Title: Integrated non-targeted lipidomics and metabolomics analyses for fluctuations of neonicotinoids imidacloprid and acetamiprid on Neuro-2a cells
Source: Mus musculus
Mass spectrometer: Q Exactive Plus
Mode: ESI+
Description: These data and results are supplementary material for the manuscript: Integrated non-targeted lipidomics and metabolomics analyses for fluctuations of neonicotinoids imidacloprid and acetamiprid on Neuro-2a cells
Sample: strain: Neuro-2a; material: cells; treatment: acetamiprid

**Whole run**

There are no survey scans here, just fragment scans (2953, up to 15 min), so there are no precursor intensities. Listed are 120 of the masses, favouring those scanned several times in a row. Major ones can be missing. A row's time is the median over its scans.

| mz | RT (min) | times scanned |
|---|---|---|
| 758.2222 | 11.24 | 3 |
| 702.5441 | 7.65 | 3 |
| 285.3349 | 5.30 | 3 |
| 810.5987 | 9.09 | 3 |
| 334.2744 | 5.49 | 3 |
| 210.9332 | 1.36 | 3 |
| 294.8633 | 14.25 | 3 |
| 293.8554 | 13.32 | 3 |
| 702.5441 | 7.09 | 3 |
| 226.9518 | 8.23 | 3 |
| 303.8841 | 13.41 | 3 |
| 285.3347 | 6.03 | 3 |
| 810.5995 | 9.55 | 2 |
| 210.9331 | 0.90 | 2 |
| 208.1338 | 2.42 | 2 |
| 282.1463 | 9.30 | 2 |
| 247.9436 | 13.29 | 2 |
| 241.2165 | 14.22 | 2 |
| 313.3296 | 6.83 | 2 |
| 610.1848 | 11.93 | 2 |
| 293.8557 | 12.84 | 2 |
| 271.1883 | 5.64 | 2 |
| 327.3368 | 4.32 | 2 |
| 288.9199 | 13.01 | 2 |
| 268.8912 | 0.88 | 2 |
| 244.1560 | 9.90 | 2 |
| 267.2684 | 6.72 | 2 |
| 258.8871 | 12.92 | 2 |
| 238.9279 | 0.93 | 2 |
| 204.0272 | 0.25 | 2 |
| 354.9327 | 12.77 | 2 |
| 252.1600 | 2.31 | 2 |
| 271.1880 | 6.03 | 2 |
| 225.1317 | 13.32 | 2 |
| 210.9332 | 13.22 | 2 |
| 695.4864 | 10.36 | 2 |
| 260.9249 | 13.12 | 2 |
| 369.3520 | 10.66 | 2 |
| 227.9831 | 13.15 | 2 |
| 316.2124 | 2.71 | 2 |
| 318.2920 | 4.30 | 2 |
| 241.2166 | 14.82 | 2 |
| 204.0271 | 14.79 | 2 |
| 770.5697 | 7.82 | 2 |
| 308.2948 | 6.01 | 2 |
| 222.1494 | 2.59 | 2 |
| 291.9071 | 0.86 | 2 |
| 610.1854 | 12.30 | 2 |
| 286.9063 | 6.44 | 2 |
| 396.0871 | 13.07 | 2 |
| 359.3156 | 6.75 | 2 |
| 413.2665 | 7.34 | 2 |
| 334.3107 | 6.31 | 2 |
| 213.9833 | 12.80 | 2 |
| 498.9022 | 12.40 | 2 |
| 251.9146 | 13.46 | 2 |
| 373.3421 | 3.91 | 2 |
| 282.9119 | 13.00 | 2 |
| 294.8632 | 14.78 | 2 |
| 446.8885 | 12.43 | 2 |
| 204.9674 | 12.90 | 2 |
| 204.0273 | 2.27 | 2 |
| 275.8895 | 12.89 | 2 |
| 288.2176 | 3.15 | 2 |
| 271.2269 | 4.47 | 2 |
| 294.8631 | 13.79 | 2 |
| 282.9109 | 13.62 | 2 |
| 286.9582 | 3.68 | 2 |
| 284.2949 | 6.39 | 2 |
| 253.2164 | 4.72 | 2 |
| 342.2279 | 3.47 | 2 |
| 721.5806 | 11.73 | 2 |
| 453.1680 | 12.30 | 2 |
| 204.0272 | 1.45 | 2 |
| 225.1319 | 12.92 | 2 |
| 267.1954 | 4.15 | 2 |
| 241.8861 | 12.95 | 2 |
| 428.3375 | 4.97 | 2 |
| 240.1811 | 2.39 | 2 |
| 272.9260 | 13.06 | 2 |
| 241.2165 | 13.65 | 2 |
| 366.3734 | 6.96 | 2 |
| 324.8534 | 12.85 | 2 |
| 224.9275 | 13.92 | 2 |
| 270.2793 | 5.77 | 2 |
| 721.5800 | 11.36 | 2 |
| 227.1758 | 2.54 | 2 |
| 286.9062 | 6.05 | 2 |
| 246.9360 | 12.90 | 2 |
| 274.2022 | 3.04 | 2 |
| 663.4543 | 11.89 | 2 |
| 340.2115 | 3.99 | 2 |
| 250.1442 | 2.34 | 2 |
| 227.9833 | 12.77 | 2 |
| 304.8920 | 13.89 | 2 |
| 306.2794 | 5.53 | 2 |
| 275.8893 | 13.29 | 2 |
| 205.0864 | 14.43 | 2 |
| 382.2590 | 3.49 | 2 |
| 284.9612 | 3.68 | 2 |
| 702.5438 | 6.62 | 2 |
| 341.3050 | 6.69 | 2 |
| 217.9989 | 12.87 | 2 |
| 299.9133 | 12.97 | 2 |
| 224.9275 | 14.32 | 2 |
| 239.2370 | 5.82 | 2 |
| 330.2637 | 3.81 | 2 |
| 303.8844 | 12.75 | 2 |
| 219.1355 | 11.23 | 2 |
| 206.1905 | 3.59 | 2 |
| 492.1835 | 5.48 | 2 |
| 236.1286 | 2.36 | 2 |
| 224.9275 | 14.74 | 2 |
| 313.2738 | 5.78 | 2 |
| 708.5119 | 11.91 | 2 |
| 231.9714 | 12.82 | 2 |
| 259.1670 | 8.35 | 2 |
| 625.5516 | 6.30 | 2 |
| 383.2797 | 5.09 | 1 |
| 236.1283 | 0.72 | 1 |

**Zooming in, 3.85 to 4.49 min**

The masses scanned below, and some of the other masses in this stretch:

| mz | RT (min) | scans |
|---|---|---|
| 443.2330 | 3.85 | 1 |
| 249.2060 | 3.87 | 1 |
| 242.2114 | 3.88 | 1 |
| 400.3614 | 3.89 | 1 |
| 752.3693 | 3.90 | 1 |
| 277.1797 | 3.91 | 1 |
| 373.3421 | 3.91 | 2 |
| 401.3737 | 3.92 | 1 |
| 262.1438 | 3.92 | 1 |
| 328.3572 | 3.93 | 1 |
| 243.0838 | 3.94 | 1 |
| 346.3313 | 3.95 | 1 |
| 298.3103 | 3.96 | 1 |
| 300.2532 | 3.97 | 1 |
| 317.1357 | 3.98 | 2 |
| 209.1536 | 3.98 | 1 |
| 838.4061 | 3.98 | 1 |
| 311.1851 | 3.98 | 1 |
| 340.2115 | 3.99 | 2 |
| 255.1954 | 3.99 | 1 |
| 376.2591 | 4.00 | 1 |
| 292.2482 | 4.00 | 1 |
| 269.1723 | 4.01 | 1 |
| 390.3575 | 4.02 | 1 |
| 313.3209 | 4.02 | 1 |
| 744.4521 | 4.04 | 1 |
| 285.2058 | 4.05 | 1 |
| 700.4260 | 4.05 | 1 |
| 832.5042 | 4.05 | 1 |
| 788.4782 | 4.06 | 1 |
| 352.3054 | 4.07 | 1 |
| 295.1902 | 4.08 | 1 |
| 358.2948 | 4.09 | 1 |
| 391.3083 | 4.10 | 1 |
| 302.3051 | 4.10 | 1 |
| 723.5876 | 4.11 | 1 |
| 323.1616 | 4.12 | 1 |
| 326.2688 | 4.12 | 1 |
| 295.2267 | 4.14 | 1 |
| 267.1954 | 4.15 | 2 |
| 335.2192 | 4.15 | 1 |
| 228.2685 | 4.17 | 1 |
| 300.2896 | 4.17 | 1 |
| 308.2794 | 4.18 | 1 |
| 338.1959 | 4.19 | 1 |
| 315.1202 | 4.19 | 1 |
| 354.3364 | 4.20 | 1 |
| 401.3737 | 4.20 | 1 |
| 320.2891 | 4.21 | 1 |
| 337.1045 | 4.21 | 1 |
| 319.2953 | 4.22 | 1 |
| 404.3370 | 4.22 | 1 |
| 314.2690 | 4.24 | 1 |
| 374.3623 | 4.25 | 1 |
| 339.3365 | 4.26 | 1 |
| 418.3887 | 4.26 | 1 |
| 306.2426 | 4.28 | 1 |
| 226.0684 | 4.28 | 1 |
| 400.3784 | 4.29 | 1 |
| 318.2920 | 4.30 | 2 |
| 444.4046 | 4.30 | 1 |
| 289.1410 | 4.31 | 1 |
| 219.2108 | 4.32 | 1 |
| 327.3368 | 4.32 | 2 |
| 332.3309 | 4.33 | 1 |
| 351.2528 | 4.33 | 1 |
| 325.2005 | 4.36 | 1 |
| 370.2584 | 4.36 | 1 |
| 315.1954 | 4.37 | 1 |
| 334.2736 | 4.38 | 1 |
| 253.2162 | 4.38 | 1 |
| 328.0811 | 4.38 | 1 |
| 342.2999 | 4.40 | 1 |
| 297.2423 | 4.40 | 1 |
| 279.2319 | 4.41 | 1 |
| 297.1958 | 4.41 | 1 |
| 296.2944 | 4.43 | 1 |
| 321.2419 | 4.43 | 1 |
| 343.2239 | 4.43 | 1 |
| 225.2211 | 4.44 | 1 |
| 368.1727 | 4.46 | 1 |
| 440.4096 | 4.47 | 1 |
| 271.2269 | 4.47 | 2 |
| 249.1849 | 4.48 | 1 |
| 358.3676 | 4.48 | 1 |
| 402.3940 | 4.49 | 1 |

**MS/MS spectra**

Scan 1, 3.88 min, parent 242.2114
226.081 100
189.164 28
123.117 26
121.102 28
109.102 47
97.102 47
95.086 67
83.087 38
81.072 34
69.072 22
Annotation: The ion is C14H28NO2+.
Peak formulas, by exact mass: 189.164 = C14H21+; 123.117 = C9H15+; 121.102 = C9H13+; 109.102 = C8H13+; 97.102 = C7H13+; 95.086 = C7H11+

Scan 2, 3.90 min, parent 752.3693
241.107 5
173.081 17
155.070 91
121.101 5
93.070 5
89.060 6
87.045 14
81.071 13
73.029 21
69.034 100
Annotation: Ion C34H58NO17+, likely [M+NH4]+ of C34H54O17; structure open.
Peak formulas, by exact mass: 241.107 = C12H17O5+; 173.081 = C8H13O4+; 155.070 = C8H11O3+; 121.101 = C9H13+; 93.070 = C7H9+; 89.060 = C4H9O2+; 87.045 = C4H7O2+; 81.071 = C6H9+; 73.029 = C3H5O2+; 69.034 = C4H5O+
Ranked candidates for C34H54O17 [M+NH4]+: 0.21 CCOC(=O)CC(C)OC(=O)CC(C)OC(=O)CC(C)OC(=O)CC(C)OC(=O)CC(C)OC(=O)CC(C)OC(=O)CC(C)OC(=O)CC(C)O (in silico); 0.79 other

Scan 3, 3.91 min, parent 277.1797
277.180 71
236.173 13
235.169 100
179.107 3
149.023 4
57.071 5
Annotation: Ion C17H25O3+, likely [M+H]+ of C17H24O3; structure open.
Peak formulas, by exact mass: 277.180 = C17H25O3+ precursor; 235.169 = C15H23O2+; 57.071 = C4H9+
Ranked candidates for C17H24O3 [M+H]+: 0.09 (3,6-ditert-butyl-2-formylphenyl) acetate, CC(=O)Oc1c(C(C)(C)C)ccc(C(C)(C)C)c1C=O; 0.04 (2,6-ditert-butyl-4-formylphenyl) acetate, CC(=O)Oc1c(C(C)(C)C)cc(C=O)cc1C(C)(C)C; 0.03 CC(=O)OC=C1C=C(C(C)(C)C)C(=O)C(C(C)(C)C)=C1; 0.84 other

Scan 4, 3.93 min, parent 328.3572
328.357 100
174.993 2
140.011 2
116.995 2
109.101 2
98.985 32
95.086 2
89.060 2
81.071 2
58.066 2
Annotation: By mass alone: 109.101 C8H13+, 95.086 C7H11+, 89.060 C4H9O2+, 81.071 C6H9+, 58.066 C3H8N+. Formula: undetermined. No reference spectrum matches.

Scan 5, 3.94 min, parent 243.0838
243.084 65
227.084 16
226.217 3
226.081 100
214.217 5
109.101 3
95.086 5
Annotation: Tentative formulas, best first: C15H15OS+, score 0.83. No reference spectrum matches.

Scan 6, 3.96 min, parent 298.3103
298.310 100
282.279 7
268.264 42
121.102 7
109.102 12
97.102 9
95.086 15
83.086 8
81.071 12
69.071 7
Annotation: Tentative composition C19H40NO+. Possibly formed in the source.
Peak formulas, by exact mass: 298.310 = C19H40NO+ precursor; 282.279 = C18H36NO+; 268.264 = C17H34NO+; 121.102 = C9H13+; 109.102 = C8H13+; 97.102 = C7H13+; 95.086 = C7H11+; 83.086 = C6H11+; 81.071 = C6H9+; 69.071 = C5H9+

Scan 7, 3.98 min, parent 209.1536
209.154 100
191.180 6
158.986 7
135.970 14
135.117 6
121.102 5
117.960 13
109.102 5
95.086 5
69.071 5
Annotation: The ion is C13H21O2+.
Peak formulas, by exact mass: 209.154 = C13H21O2+ precursor; 135.117 = C10H15+; 121.102 = C9H13+; 109.102 = C8H13+; 95.086 = C7H11+; 69.071 = C5H9+

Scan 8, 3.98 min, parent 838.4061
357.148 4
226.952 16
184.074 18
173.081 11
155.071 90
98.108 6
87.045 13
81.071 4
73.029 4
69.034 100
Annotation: Ion C38H64NO19+, likely [M+NH4]+ of C38H60O19; structure open.
Peak formulas, by exact mass: 357.148 = C24H21O3+; 173.081 = C8H13O4+; 155.071 = C8H11O3+; 87.045 = C4H7O2+; 81.071 = C6H9+; 73.029 = C3H5O2+; 69.034 = C4H5O+
Ranked candidates for C38H60O19 [M+NH4]+: 0.15 CCOC(=O)CC(C)OC(=O)CC(C)OC(=O)CC(C)OC(=O)CC(C)OC(=O)CC(C)OC(=O)CC(C)OC(=O)CC(C)OC(=O)CC(C)OC(=O)CC(C)O (in silico); 0.85 other

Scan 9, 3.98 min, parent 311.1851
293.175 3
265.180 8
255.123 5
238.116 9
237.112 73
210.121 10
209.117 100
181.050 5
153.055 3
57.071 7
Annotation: Ion C17H27O5+, likely [M+H]+ of C17H26O5; structure open.
Peak formulas, by exact mass: 265.180 = C16H25O3+; 255.123 = C13H19O5+; 237.112 = C13H17O4+; 209.117 = C12H17O3+; 181.050 = C9H9O4+; 57.071 = C4H9+

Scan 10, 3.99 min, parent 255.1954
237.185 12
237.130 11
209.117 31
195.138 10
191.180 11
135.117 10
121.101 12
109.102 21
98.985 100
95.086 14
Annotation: The ion is C15H27O3+. Much of the strong signal is not assigned to this ion.

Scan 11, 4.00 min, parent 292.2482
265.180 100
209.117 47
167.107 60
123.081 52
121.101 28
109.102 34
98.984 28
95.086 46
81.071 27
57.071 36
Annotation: By mass alone: 81.071 C6H9+, 57.071 C4H9+. Formula: undetermined. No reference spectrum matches.

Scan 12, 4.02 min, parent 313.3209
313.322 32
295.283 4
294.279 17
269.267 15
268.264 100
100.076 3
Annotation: Likely N-[3-(dimethylamino)propyl]tetradecanamide, CCCCCCCCCCCCCC(=O)NCCCN(C)C or a close isomer (C19H40N2O, [M+H]+).
Peak formulas, by exact mass: 313.322 = C19H41N2O+ precursor; 268.264 = C17H34NO+

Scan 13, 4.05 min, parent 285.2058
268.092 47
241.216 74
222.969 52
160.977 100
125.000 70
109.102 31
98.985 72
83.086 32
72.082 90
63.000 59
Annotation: The ion is C16H29O4+. This ion alone may not settle the call.

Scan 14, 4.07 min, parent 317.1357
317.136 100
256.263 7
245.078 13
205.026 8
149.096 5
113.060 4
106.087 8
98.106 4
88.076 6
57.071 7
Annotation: Tentative composition C16H22NaO5+.
Peak formulas, by exact mass: 317.136 = C16H22NaO5+ precursor; 245.078 = C12H14NaO4+; 149.096 = C10H13O+; 113.060 = C6H9O2+; 57.071 = C4H9+

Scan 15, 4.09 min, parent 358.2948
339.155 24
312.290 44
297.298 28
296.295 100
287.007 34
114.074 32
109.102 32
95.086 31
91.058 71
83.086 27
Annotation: Tentative composition C20H40NO4+.
Peak formulas, by exact mass: 312.290 = C19H38NO2+; 296.295 = C19H38NO+; 109.102 = C8H13+; 95.086 = C7H11+; 83.086 = C6H11+

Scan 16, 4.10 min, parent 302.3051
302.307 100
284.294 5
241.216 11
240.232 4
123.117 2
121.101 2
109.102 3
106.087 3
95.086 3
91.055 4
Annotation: Tentative composition C18H40NO2+.
Peak formulas, by exact mass: 302.307 = C18H40NO2+ precursor; 284.294 = C18H38NO+; 240.232 = C15H30NO+; 123.117 = C9H15+; 121.101 = C9H13+; 109.102 = C8H13+; 106.087 = C4H12NO2+; 95.086 = C7H11+
Ranked candidates for C18H36O2 [M+NH4]+: 0.26 stearic acid, CCCCCCCCCCCCCCCCCC(=O)O; 0.74 other

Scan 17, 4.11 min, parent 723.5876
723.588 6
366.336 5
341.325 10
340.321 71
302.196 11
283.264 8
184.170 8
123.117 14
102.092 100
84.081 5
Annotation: Tentative composition C42H79N2O7+.
Peak formulas, by exact mass: 723.588 = C42H79N2O7+ precursor; 366.336 = C23H44NO2+; 340.321 = C21H42NO2+; 302.196 = C15H28NO5+; 283.264 = C18H35O2+; 184.170 = C11H22NO+; 123.117 = C9H15+; 102.092 = C5H12NO+; 84.081 = C5H10N+

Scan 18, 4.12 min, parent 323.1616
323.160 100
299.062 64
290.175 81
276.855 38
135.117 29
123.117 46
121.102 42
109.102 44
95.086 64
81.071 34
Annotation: By mass alone: 135.117 C10H15+, 123.117 C9H15+, 121.102 C9H13+, 109.102 C8H13+, 95.086 C7H11+, 81.071 C6H9+. Formula: undetermined. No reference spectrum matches.

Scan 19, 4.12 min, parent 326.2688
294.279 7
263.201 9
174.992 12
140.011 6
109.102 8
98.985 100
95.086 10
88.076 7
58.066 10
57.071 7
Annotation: Ion C19H36NO3+, likely [M+NH4]+ of C19H32O3; structure open.

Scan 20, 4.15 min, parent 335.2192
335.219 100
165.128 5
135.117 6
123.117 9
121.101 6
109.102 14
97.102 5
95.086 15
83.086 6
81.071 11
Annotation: Ion C18H32NaO4+, likely [M+Na]+ of C18H32O4; structure open.
Peak formulas, by exact mass: 335.219 = C18H32NaO4+ precursor; 165.128 = C11H17O+; 135.117 = C10H15+; 123.117 = C9H15+; 121.101 = C9H13+; 109.102 = C8H13+; 97.102 = C7H13+; 95.086 = C7H11+; 83.086 = C6H11+; 81.071 = C6H9+

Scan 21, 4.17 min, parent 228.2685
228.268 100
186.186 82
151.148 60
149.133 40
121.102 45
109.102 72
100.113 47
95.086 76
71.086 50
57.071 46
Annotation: Tentative composition C15H34N+.

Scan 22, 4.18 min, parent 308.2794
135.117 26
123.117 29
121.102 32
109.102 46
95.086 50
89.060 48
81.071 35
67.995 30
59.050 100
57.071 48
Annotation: By mass alone: 95.086 C7H11+, 89.060 C4H9O2+, 81.071 C6H9+, 59.050 C3H7O+, 57.071 C4H9+. Possible markers: 89.060 (polyethylene glycol unit). Formula: undetermined. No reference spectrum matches.

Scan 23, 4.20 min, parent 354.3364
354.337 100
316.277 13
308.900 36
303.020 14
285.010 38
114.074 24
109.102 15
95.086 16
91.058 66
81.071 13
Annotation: By mass alone: 109.102 C8H13+, 95.086 C7H11+, 81.071 C6H9+. Formula: undetermined. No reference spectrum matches.

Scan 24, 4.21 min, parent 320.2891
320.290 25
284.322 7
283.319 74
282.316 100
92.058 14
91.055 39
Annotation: Tentative composition C19H41ClN+. The selected precursor is its M+2 isotope peak.

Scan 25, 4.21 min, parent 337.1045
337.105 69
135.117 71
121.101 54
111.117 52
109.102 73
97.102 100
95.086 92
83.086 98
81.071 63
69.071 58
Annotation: Tentatively Diethylene glycol dibenzoate, O=C(OCCOCCOC(=O)c1ccccc1)c1ccccc1 (C18H18O5, [M+Na]+). This spectrum alone may not be enough to confirm it.
Peak formulas, by exact mass: 337.105 = C18H18NaO5+ precursor; 135.117 = C10H15+; 121.101 = C9H13+; 109.102 = C8H13+; 97.102 = C7H13+; 95.086 = C7H11+; 83.086 = C6H11+; 81.071 = C6H9+; 69.071 = C5H9+
Ranked candidates for C18H18O5 [M+Na]+: 0.51 Diethylene glycol dibenzoate, O=C(OCCOCCOC(=O)c1ccccc1)c1ccccc1; 0.49 other

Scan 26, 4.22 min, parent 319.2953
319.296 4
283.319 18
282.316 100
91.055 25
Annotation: The ion is C19H41ClN+. The selected precursor is its M+1 isotope peak.

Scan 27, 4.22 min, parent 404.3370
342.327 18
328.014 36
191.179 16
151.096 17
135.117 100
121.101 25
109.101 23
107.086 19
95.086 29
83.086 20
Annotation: By mass alone: 135.117 C10H15+, 121.101 C9H13+, 109.101 C8H13+, 107.086 C8H11+, 95.086 C7H11+, 83.086 C6H11+. Formula: undetermined. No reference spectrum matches.

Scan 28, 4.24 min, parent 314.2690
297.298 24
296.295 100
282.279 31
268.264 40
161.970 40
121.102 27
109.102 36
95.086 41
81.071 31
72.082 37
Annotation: The ion is C18H36NO3+.
Peak formulas, by exact mass: 268.264 = C17H34NO+; 121.102 = C9H13+; 109.102 = C8H13+; 95.086 = C7H11+; 81.071 = C6H9+

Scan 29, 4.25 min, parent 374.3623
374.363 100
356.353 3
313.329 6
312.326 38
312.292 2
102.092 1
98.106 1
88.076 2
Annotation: Likely 2-[hexadecyl-[2-(2-hydroxyethoxy)ethyl]amino]ethanol, CCCCCCCCCCCCCCCCN(CCO)CCOCCO or a close isomer (C22H47NO3, [M+H]+). Class: Organonitrogen compounds.
Peak formulas, by exact mass: 374.363 = C22H48NO3+ precursor; 356.353 = C22H46NO2+; 312.326 = C20H42NO+; 312.292 = C19H38NO2+; 88.076 = C4H10NO+

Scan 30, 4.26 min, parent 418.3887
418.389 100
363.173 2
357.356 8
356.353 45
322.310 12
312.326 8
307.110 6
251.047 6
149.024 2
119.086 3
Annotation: Tentative composition C24H52NO4+. This ion alone may not settle the call.
Peak formulas, by exact mass: 418.389 = C24H52NO4+ precursor; 356.353 = C22H46NO2+; 322.310 = C21H40NO+; 312.326 = C20H42NO+; 119.086 = C9H11+

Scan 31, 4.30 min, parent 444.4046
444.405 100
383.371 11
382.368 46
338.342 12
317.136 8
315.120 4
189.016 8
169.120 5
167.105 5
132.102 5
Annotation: Tentative composition C26H54NO4+. This spectrum alone may not be enough to confirm it.
Peak formulas, by exact mass: 444.405 = C26H54NO4+ precursor; 382.368 = C24H48NO2+; 338.342 = C22H44NO+; 132.102 = C6H14NO2+
Ranked candidates for C26H53NO4 [M+H]+: 0.35 CCCCCCCCC=CCCCCCCCCN(CCOCCO)CCOCCO; 0.65 other

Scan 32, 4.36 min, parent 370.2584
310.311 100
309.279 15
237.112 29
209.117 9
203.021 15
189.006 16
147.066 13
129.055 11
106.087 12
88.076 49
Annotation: Tentative composition C20H36NO5+. A better scan would help confirm this. Much of the strong signal is not assigned to this ion.

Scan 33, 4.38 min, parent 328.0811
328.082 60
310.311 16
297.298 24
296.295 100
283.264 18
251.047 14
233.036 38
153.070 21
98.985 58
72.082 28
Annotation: By mass alone: 72.082 C4H10N+. Formula: undetermined. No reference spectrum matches.

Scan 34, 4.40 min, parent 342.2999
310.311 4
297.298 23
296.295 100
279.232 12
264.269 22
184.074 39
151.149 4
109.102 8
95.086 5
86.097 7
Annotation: Precursor loses CH2O2 to 296.295. By mass alone: 109.102 C8H13+, 95.086 C7H11+, 86.097 C5H12N+. Formula: undetermined. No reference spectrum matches.

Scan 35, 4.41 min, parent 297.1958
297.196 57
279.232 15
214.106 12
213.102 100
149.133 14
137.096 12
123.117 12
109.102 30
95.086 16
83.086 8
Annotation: Tentative formulas, best first: C19H25N2O+, score 0.56. Top candidate: [M+H]+ of C19H24N2O. Under C19H25N2O+: peaks explained: 213.102 C13H13N2O+, 149.133 C11H17+, 137.096 C9H13O+, 123.117 C9H15+, 109.102 C8H13+, 95.086 C7H11+, 83.086 C6H11+. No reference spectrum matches.

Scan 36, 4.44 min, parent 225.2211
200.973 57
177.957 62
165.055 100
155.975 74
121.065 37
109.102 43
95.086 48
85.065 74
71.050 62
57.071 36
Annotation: Ion C15H29O+, likely [M+H]+ of C15H28O; structure open.
Peak formulas, by exact mass: 109.102 = C8H13+; 95.086 = C7H11+; 85.065 = C5H9O+; 71.050 = C4H7O+; 57.071 = C4H9+

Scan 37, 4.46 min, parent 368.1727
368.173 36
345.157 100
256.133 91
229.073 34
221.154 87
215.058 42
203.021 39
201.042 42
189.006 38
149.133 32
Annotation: By mass alone: 149.133 C11H17+. Formula: undetermined. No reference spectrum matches.

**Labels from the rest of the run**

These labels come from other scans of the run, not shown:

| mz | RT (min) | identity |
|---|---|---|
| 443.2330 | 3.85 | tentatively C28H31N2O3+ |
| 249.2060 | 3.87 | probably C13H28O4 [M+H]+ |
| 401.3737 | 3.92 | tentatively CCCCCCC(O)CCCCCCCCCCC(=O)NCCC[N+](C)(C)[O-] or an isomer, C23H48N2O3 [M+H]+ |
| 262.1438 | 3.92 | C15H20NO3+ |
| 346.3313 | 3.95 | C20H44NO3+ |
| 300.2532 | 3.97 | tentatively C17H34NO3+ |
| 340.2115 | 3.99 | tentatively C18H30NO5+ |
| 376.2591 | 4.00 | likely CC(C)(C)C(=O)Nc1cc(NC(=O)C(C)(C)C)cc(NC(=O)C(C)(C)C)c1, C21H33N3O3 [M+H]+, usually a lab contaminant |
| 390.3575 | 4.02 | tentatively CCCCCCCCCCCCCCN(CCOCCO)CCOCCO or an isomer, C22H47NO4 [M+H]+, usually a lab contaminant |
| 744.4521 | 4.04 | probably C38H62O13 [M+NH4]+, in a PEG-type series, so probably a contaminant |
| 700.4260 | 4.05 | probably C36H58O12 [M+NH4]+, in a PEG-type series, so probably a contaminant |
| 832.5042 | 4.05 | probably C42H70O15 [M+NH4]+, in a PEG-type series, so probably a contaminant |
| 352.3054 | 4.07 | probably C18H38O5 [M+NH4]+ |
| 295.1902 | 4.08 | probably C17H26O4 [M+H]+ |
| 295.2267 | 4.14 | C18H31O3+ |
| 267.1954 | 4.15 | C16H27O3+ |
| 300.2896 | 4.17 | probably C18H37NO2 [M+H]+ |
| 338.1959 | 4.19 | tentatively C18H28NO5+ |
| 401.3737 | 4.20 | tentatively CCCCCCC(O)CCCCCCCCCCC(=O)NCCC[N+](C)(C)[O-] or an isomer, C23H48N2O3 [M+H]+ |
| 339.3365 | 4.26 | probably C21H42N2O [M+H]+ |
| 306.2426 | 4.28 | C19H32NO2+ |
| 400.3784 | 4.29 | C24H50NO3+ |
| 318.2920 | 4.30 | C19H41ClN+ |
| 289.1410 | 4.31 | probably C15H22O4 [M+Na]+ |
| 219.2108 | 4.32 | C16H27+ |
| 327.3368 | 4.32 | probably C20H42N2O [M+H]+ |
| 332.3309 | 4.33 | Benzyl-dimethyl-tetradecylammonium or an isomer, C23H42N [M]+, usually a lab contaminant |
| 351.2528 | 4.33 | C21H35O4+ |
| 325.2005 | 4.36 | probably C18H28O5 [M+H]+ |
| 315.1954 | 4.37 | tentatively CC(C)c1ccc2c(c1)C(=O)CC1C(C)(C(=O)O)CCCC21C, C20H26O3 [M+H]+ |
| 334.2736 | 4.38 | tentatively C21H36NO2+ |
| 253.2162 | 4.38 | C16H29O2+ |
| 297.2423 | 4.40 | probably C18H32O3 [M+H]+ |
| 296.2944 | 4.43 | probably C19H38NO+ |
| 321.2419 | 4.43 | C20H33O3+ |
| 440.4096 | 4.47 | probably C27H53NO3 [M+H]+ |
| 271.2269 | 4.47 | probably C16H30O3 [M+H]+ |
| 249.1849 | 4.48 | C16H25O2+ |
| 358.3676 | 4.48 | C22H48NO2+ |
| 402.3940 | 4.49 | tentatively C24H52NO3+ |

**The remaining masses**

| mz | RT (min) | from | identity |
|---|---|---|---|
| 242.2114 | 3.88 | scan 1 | C14H28NO2+ |
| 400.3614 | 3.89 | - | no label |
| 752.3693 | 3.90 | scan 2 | probably C34H54O17 [M+NH4]+ |
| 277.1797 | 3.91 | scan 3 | probably C17H24O3 [M+H]+ |
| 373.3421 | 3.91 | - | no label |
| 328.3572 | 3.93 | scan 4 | no label |
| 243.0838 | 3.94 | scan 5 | no label |
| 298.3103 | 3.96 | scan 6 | tentatively C19H40NO+ |
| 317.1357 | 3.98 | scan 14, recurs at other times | tentatively C16H22NaO5+ (perhaps background, or a peak's tail) |
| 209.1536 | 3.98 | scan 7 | C13H21O2+ |
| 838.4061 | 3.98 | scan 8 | probably C38H60O19 [M+NH4]+ |
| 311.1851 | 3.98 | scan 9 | probably C17H26O5 [M+H]+ |
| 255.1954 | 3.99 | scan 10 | probably C15H27O3+ (the spectrum may be mixed) |
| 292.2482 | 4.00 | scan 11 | no label |
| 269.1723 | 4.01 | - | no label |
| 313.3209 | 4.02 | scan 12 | likely N-[3-(dimethylamino)propyl]tetradecanamide or an isomer, C19H40N2O [M+H]+, usually a lab contaminant |
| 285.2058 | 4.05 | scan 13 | probably C16H29O4+ |
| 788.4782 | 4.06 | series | probably a PEG-type polymer or detergent, in a series 44.026 Da apart in neutral mass |
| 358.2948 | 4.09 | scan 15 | tentatively C20H40NO4+ |
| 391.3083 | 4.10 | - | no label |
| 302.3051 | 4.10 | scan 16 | tentatively C18H40NO2+ |
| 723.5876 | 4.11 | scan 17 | tentatively C42H79N2O7+ |
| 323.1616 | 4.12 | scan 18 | no label |
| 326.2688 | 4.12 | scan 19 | probably C19H32O3 [M+NH4]+ |
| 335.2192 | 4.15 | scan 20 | probably C18H32O4 [M+Na]+ |
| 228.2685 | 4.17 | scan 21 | tentatively C15H34N+ |
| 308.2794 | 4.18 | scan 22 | no label |
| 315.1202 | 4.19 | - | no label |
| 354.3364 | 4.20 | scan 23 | no label |
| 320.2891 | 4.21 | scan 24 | perhaps an isotope peak of C19H41ClN+ |
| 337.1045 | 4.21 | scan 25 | tentatively Diethylene glycol dibenzoate, C18H18O5 [M+Na]+, usually a lab contaminant |
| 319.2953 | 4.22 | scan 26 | perhaps an isotope peak of C19H41ClN+ |
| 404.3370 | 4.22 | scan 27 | no label |
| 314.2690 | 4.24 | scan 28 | C18H36NO3+ |
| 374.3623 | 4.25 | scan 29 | likely 2-[hexadecyl-[2-(2-hydroxyethoxy)ethyl]amino]ethanol or an isomer, C22H47NO3 [M+H]+, usually a lab contaminant |
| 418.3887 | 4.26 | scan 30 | tentatively C24H52NO4+ |
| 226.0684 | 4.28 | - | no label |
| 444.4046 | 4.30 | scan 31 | tentatively C26H54NO4+ |
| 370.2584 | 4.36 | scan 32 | tentatively C20H36NO5+ (the spectrum may be mixed) |
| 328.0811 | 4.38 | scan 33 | no label |
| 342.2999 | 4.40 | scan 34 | no label |
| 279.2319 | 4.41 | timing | probably [M+H-H2O]+ of the molecule that gives 297.2423 (C18H32O3) |
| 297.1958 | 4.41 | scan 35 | no label |
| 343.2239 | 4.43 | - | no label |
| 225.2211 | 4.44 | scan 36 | probably C15H28O [M+H]+ |
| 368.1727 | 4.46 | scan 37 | no label |

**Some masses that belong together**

- At 4.40 min, 2 masses probably come from one molecule, C18H32O3: 297.2423 [M+H]+ and 279.2319 [M+H-H2O]+.